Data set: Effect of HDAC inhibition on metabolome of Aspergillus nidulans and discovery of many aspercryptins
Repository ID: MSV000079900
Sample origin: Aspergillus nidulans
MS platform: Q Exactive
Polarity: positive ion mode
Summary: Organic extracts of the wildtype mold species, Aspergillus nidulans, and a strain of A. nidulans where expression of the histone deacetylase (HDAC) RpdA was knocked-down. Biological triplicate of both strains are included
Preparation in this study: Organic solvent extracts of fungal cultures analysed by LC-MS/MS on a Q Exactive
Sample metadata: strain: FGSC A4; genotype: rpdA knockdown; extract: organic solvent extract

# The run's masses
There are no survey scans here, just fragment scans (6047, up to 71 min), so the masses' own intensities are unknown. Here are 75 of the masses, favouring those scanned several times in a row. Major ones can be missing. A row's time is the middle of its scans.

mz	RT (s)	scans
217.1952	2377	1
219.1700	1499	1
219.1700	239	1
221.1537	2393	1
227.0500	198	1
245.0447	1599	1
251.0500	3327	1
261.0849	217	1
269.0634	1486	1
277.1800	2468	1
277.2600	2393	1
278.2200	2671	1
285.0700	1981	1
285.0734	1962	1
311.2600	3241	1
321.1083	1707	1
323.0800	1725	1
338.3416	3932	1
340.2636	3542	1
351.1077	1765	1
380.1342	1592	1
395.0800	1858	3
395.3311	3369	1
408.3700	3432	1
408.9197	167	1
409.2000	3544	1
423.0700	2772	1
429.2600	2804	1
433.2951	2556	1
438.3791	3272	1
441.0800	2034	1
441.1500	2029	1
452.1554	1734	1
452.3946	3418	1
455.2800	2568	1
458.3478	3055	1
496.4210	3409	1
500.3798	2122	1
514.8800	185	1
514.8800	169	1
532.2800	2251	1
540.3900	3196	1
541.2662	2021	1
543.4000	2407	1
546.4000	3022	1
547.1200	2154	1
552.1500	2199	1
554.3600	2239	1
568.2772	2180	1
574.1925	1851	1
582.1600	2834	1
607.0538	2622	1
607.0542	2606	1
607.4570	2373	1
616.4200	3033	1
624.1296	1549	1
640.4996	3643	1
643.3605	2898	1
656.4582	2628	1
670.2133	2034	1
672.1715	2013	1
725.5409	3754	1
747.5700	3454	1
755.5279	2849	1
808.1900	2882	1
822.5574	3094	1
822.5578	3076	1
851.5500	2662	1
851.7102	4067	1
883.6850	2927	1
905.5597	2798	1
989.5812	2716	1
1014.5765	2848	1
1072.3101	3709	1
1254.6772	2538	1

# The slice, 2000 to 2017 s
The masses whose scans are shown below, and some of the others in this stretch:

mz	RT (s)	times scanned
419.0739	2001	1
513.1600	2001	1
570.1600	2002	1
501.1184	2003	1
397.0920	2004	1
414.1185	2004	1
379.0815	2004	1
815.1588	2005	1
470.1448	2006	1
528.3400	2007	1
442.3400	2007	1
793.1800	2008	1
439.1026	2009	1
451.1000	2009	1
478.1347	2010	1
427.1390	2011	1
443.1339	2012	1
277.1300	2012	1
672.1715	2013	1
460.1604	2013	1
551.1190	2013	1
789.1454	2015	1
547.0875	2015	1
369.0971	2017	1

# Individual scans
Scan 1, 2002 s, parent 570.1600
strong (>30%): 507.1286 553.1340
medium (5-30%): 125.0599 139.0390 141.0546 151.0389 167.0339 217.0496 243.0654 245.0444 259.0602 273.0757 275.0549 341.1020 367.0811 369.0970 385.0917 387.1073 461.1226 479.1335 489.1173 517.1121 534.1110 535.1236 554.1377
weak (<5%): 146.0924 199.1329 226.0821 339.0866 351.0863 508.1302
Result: Ion C28H28NO12+, likely [M+NH4]+ of C28H24O12; structure open.
Annotated peaks:
- 553.1340 C28H25O12+ (NH3 lost)
- 535.1236 C28H23O11+ (H2O + NH3 lost)
- 507.1286 C27H23O10+ (CH5NO2 lost)
- 479.1335 C26H23O9+ (C2H5NO3 lost)
- 387.1073 C20H19O8+
- 385.0917 C20H17O8+
- 369.0970 C20H17O7+
- 367.0811 C20H15O7+
- 351.0863 C20H15O6+
- 341.1020 C19H17O6+
- 339.0866 C19H15O6+
- 275.0549 C14H11O6+
- 259.0602 C14H11O5+
- 245.0444 C13H9O5+
- 243.0654 C14H11O4+
- 217.0496 C12H9O4+
- 199.1329 C11H19O3+
- 167.0339 C8H7O4+
- 151.0389 C8H7O3+
- 141.0546 C7H9O3+
- 139.0390 C7H7O3+
- 125.0599 C7H9O2+

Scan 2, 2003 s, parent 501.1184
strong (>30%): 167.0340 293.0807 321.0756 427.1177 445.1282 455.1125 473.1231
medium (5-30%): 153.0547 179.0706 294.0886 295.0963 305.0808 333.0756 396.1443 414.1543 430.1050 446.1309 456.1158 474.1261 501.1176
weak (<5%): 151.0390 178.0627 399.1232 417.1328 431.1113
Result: Ion formula probably C28H21O9+.
Annotated peaks:
- 501.1176 C28H21O9+ precursor
- 473.1231 C27H21O8+ (CO lost)
- 455.1125 C27H19O7+ (CH2O2 lost)
- 445.1282 C26H21O7+ (C2O2 lost)
- 430.1050 C25H18O7+•
- 427.1177 C26H19O6+ (C2H2O3 lost)
- 399.1232 C25H19O5+
- 305.0808 C19H13O4+
- 294.0886 C18H14O4+•
- 293.0807 C18H13O4+
- 179.0706 C10H11O3+
- 167.0340 C8H7O4+
- 153.0547 C8H9O3+
- 151.0390 C8H7O3+

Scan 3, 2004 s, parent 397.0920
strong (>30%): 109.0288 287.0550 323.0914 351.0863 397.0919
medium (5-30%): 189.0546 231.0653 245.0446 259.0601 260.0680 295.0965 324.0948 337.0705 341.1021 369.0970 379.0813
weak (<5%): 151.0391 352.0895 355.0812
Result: Ion C21H17O8+, likely [M+H]+ of C21H16O8; structure open.
Possible structures for C21H16O8 [M+H]+ (probability):
- CC1=CC(=O)C2(O)C(=O)C3=C(O)C(=O)C4=C(Oc5cc(C)cc(O)c5O4)C3(C)C12: 0.26
- CC1=CC(=O)C2(O)C(=O)C3=C(O)C(=O)C4=C(Oc5c(O)cc(C)cc5O4)C3(C)C12: 0.17
- something else: 0.57
Annotated peaks:
- 397.0919 C21H17O8+ precursor
- 379.0813 C21H15O7+ (H2O lost)
- 369.0970 C20H17O7+ (CO lost)
- 355.0812 C19H15O7+ (C2H2O lost)
- 351.0863 C20H15O6+ (CH2O2 lost)
- 341.1021 C19H17O6+ (C2O2 lost)
- 323.0914 C19H15O5+ (C2H2O3 lost)
- 295.0965 C18H15O4+
- 287.0550 C15H11O6+
- 260.0680 C14H12O5+•
- 259.0601 C14H11O5+
- 245.0446 C13H9O5+
- 231.0653 C13H11O4+
- 189.0546 C11H9O3+
- 151.0391 C8H7O3+
- 109.0288 C6H5O2+

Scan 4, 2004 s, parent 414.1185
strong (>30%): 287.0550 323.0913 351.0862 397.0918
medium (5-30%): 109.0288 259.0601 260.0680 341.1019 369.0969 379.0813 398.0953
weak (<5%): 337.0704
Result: Ion C21H20NO8+, likely [M+NH4]+ of C21H16O8; structure open.
Possible structures for C21H16O8 [M+NH4]+ (probability):
- CC1=CC(=O)C2(O)C(=O)C3=C(O)C(=O)C4=C(Oc5cc(C)cc(O)c5O4)C3(C)C12: 0.23
- CC1=CC(=O)C2(O)C(=O)C3=C(O)C(=O)C4=C(Oc5c(O)cc(C)cc5O4)C3(C)C12: 0.16
- something else: 0.61
Annotated peaks:
- 397.0918 C21H17O8+ (NH3 lost)
- 379.0813 C21H15O7+ (H2O + NH3 lost)
- 369.0969 C20H17O7+ (CH3NO lost)
- 351.0862 C20H15O6+ (CH5NO2 lost)
- 341.1019 C19H17O6+ (C2H3NO2 lost)
- 323.0913 C19H15O5+ (C2H5NO3 lost)
- 287.0550 C15H11O6+
- 259.0601 C14H11O5+
- 109.0288 C6H5O2+

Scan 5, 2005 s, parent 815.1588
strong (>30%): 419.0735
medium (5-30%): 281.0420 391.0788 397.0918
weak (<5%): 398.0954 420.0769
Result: Composition C42H32NaO16+; not identified further. Another ion of the same compound would help confirm this.

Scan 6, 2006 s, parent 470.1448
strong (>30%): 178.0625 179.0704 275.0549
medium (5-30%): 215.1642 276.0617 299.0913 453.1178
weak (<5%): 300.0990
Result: Ion C24H24NO9+, likely [M+NH4]+ of C24H20O9; structure open.
Annotated peaks:
- 299.0913 C17H15O5+
- 179.0704 C10H11O3+
- 178.0625 C10H10O3+•

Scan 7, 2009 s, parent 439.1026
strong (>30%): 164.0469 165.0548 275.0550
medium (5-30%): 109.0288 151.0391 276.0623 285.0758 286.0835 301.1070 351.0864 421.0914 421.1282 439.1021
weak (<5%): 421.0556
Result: Ion C23H19O9+, likely [M+H]+ of C23H18O9; structure open.
Annotated peaks:
- 439.1021 C23H19O9+ precursor
- 351.0864 C20H15O6+ (C3H4O3 lost)
- 285.0758 C16H13O5+
- 275.0550 C14H11O6+
- 165.0548 C9H9O3+
- 164.0469 C9H8O3+•
- 151.0391 C8H7O3+
- 109.0288 C6H5O2+

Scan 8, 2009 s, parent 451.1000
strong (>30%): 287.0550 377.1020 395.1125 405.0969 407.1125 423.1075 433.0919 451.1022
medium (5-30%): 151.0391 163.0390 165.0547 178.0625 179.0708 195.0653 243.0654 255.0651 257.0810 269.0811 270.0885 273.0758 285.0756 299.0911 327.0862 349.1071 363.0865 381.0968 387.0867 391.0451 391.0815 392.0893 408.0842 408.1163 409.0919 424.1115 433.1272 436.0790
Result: Precursor loses CO to 423.1075, CO2 to 407.1125. Candidate ion formulas, none certain: C17H24O12P+, score 0.49; C22H20NaO9+, score 0.41. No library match.

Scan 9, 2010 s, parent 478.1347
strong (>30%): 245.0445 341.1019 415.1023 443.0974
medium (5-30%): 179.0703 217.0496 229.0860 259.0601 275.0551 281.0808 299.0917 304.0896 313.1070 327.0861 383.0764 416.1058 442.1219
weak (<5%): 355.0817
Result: Ion C22H24NO11+, likely [M+NH4]+ of C22H20O11; structure open.
Annotated peaks:
- 443.0974 C22H19O10+ (H2O + NH3 lost)
- 415.1023 C21H19O9+ (CH5NO2 lost)
- 383.0764 C20H15O8+
- 355.0817 C19H15O7+
- 341.1019 C19H17O6+
- 313.1070 C18H17O5+
- 299.0917 C17H15O5+
- 281.0808 C17H13O4+
- 275.0551 C14H11O6+
- 259.0601 C14H11O5+
- 245.0445 C13H9O5+
- 229.0860 C14H13O3+
- 217.0496 C12H9O4+
- 179.0703 C10H11O3+

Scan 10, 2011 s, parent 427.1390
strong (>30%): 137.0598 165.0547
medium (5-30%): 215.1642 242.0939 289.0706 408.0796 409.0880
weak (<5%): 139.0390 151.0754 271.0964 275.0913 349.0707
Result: Ion C23H23O8+, likely [M+H]+ of C23H22O8; structure open.
Annotated peaks:
- 349.0707 C20H13O6+
- 289.0706 C15H13O6+
- 275.0913 C15H15O5+
- 165.0547 C9H9O3+
- 151.0754 C9H11O2+
- 139.0390 C7H7O3+
- 137.0598 C8H9O2+

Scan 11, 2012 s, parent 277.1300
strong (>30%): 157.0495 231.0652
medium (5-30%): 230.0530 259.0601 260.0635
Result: [M+H]+ of C12H20O7; a weak lead is Triethyl citrate, CCOC(=O)CC(O)(CC(=O)OCC)C(=O)OCC or something close to it.
Possible structures for C12H20O7 [M+H]+ (probability):
- Triethyl citrate, CCOC(=O)CC(O)(CC(=O)OCC)C(=O)OCC: 0.42
- something else: 0.58
Annotated peaks:
- 157.0495 C7H9O4+

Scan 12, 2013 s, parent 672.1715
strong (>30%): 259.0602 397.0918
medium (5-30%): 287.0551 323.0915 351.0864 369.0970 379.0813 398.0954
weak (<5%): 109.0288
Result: Candidate ion formulas, none certain: C35H30NO13+, score 0.56. Under C35H30NO13+: assigned ions: 397.0918 C21H17O8+, 379.0813 C21H15O7+, 369.0970 C20H17O7+, 351.0864 C20H15O6+, 323.0915 C19H15O5+, 287.0551 C15H11O6+, 259.0602 C14H11O5+, 109.0288 C6H5O2+. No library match.

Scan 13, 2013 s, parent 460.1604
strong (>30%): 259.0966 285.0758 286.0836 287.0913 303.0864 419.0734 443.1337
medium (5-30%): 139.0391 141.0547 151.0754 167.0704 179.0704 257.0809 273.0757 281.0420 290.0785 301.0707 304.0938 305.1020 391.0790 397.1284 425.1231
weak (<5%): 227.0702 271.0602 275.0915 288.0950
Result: Ion C23H26NO9+, likely [M+NH4]+ of C23H22O9; structure open.
Annotated peaks:
- 443.1337 C23H23O9+ (NH3 lost)
- 425.1231 C23H21O8+ (H2O + NH3 lost)
- 397.1284 C22H21O7+ (CH5NO2 lost)
- 305.1020 C16H17O6+
- 303.0864 C16H15O6+
- 301.0707 C16H13O6+
- 287.0913 C16H15O5+
- 286.0836 C16H14O5+•
- 285.0758 C16H13O5+
- 275.0915 C15H15O5+
- 273.0757 C15H13O5+
- 271.0602 C15H11O5+
- 259.0966 C15H15O4+
- 257.0809 C15H13O4+
- 227.0702 C14H11O3+
- 179.0704 C10H11O3+
- 167.0704 C9H11O3+
- 151.0754 C9H11O2+
- 141.0547 C7H9O3+
- 139.0391 C7H7O3+

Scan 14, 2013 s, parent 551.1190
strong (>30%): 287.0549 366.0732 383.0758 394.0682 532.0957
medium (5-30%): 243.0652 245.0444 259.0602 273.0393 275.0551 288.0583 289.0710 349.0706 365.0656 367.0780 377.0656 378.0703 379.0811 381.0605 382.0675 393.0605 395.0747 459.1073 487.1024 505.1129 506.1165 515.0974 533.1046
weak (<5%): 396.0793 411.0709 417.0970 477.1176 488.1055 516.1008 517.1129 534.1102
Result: Composition C28H23O12+; not identified further.
Annotated peaks:
- 515.0974 C28H19O10+ (2 H2O lost)
- 505.1129 C27H21O10+ (CH2O2 lost)
- 487.1024 C27H19O9+ (CH2O2 + H2O lost)
- 417.0970 C24H17O7+
- 394.0682 C21H14O8+•
- 393.0605 C21H13O8+
- 381.0605 C20H13O8+
- 379.0811 C21H15O7+
- 377.0656 C21H13O7+
- 365.0656 C20H13O7+
- 349.0706 C20H13O6+
- 289.0710 C15H13O6+
- 287.0549 C15H11O6+
- 275.0551 C14H11O6+
- 273.0393 C14H9O6+
- 259.0602 C14H11O5+
- 245.0444 C13H9O5+
- 243.0652 C14H11O4+

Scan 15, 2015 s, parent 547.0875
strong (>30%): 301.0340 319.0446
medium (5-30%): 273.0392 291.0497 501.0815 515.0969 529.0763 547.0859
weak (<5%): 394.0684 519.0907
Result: Ion C28H19O12+, likely [M+H]+ of C28H18O12; structure open.

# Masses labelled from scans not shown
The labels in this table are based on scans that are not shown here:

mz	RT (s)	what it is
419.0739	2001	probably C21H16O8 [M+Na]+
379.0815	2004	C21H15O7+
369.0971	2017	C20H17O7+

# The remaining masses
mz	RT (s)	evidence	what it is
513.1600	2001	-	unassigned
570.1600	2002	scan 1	probably C28H24O12 [M+NH4]+
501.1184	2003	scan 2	tentatively C28H21O9+
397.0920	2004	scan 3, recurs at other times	probably C21H16O8 [M+H]+ (perhaps background, or a peak's tail)
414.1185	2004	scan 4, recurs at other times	probably C21H16O8 [M+NH4]+ (perhaps background, or a peak's tail)
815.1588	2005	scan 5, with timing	probably [2M+Na]+ of the molecule that gives 419.0739 (C21H16O8)
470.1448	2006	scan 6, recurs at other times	probably C24H20O9 [M+NH4]+ (perhaps background, or a peak's tail)
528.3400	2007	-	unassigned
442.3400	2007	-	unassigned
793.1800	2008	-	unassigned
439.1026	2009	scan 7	probably C23H18O9 [M+H]+
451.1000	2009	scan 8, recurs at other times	unassigned (perhaps background, or a peak's tail)
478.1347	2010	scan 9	probably C22H20O11 [M+NH4]+
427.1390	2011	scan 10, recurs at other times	probably C23H22O8 [M+H]+ (perhaps background, or a peak's tail)
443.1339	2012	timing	probably [M+H]+ of the molecule that gives 460.1604 (C23H22O9)
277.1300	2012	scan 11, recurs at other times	tentatively Triethyl citrate or an isomer, C12H20O7 [M+H]+, usually a lab contaminant (perhaps background, or a peak's tail)
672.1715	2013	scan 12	unassigned
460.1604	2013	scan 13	probably C23H22O9 [M+NH4]+
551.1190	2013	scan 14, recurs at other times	C28H23O12+ (perhaps background, or a peak's tail)
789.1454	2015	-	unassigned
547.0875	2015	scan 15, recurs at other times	probably C28H18O12 [M+H]+ (perhaps background, or a peak's tail)

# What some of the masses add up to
- At 2001 s, 2 masses probably come from one molecule, C21H16O8: 419.0739 [M+Na]+ and 815.1588 [2M+Na]+.
- At 2013 s, 2 masses probably come from one molecule, C23H22O9: 460.1604 [M+NH4]+ and 443.1339 [M+H]+.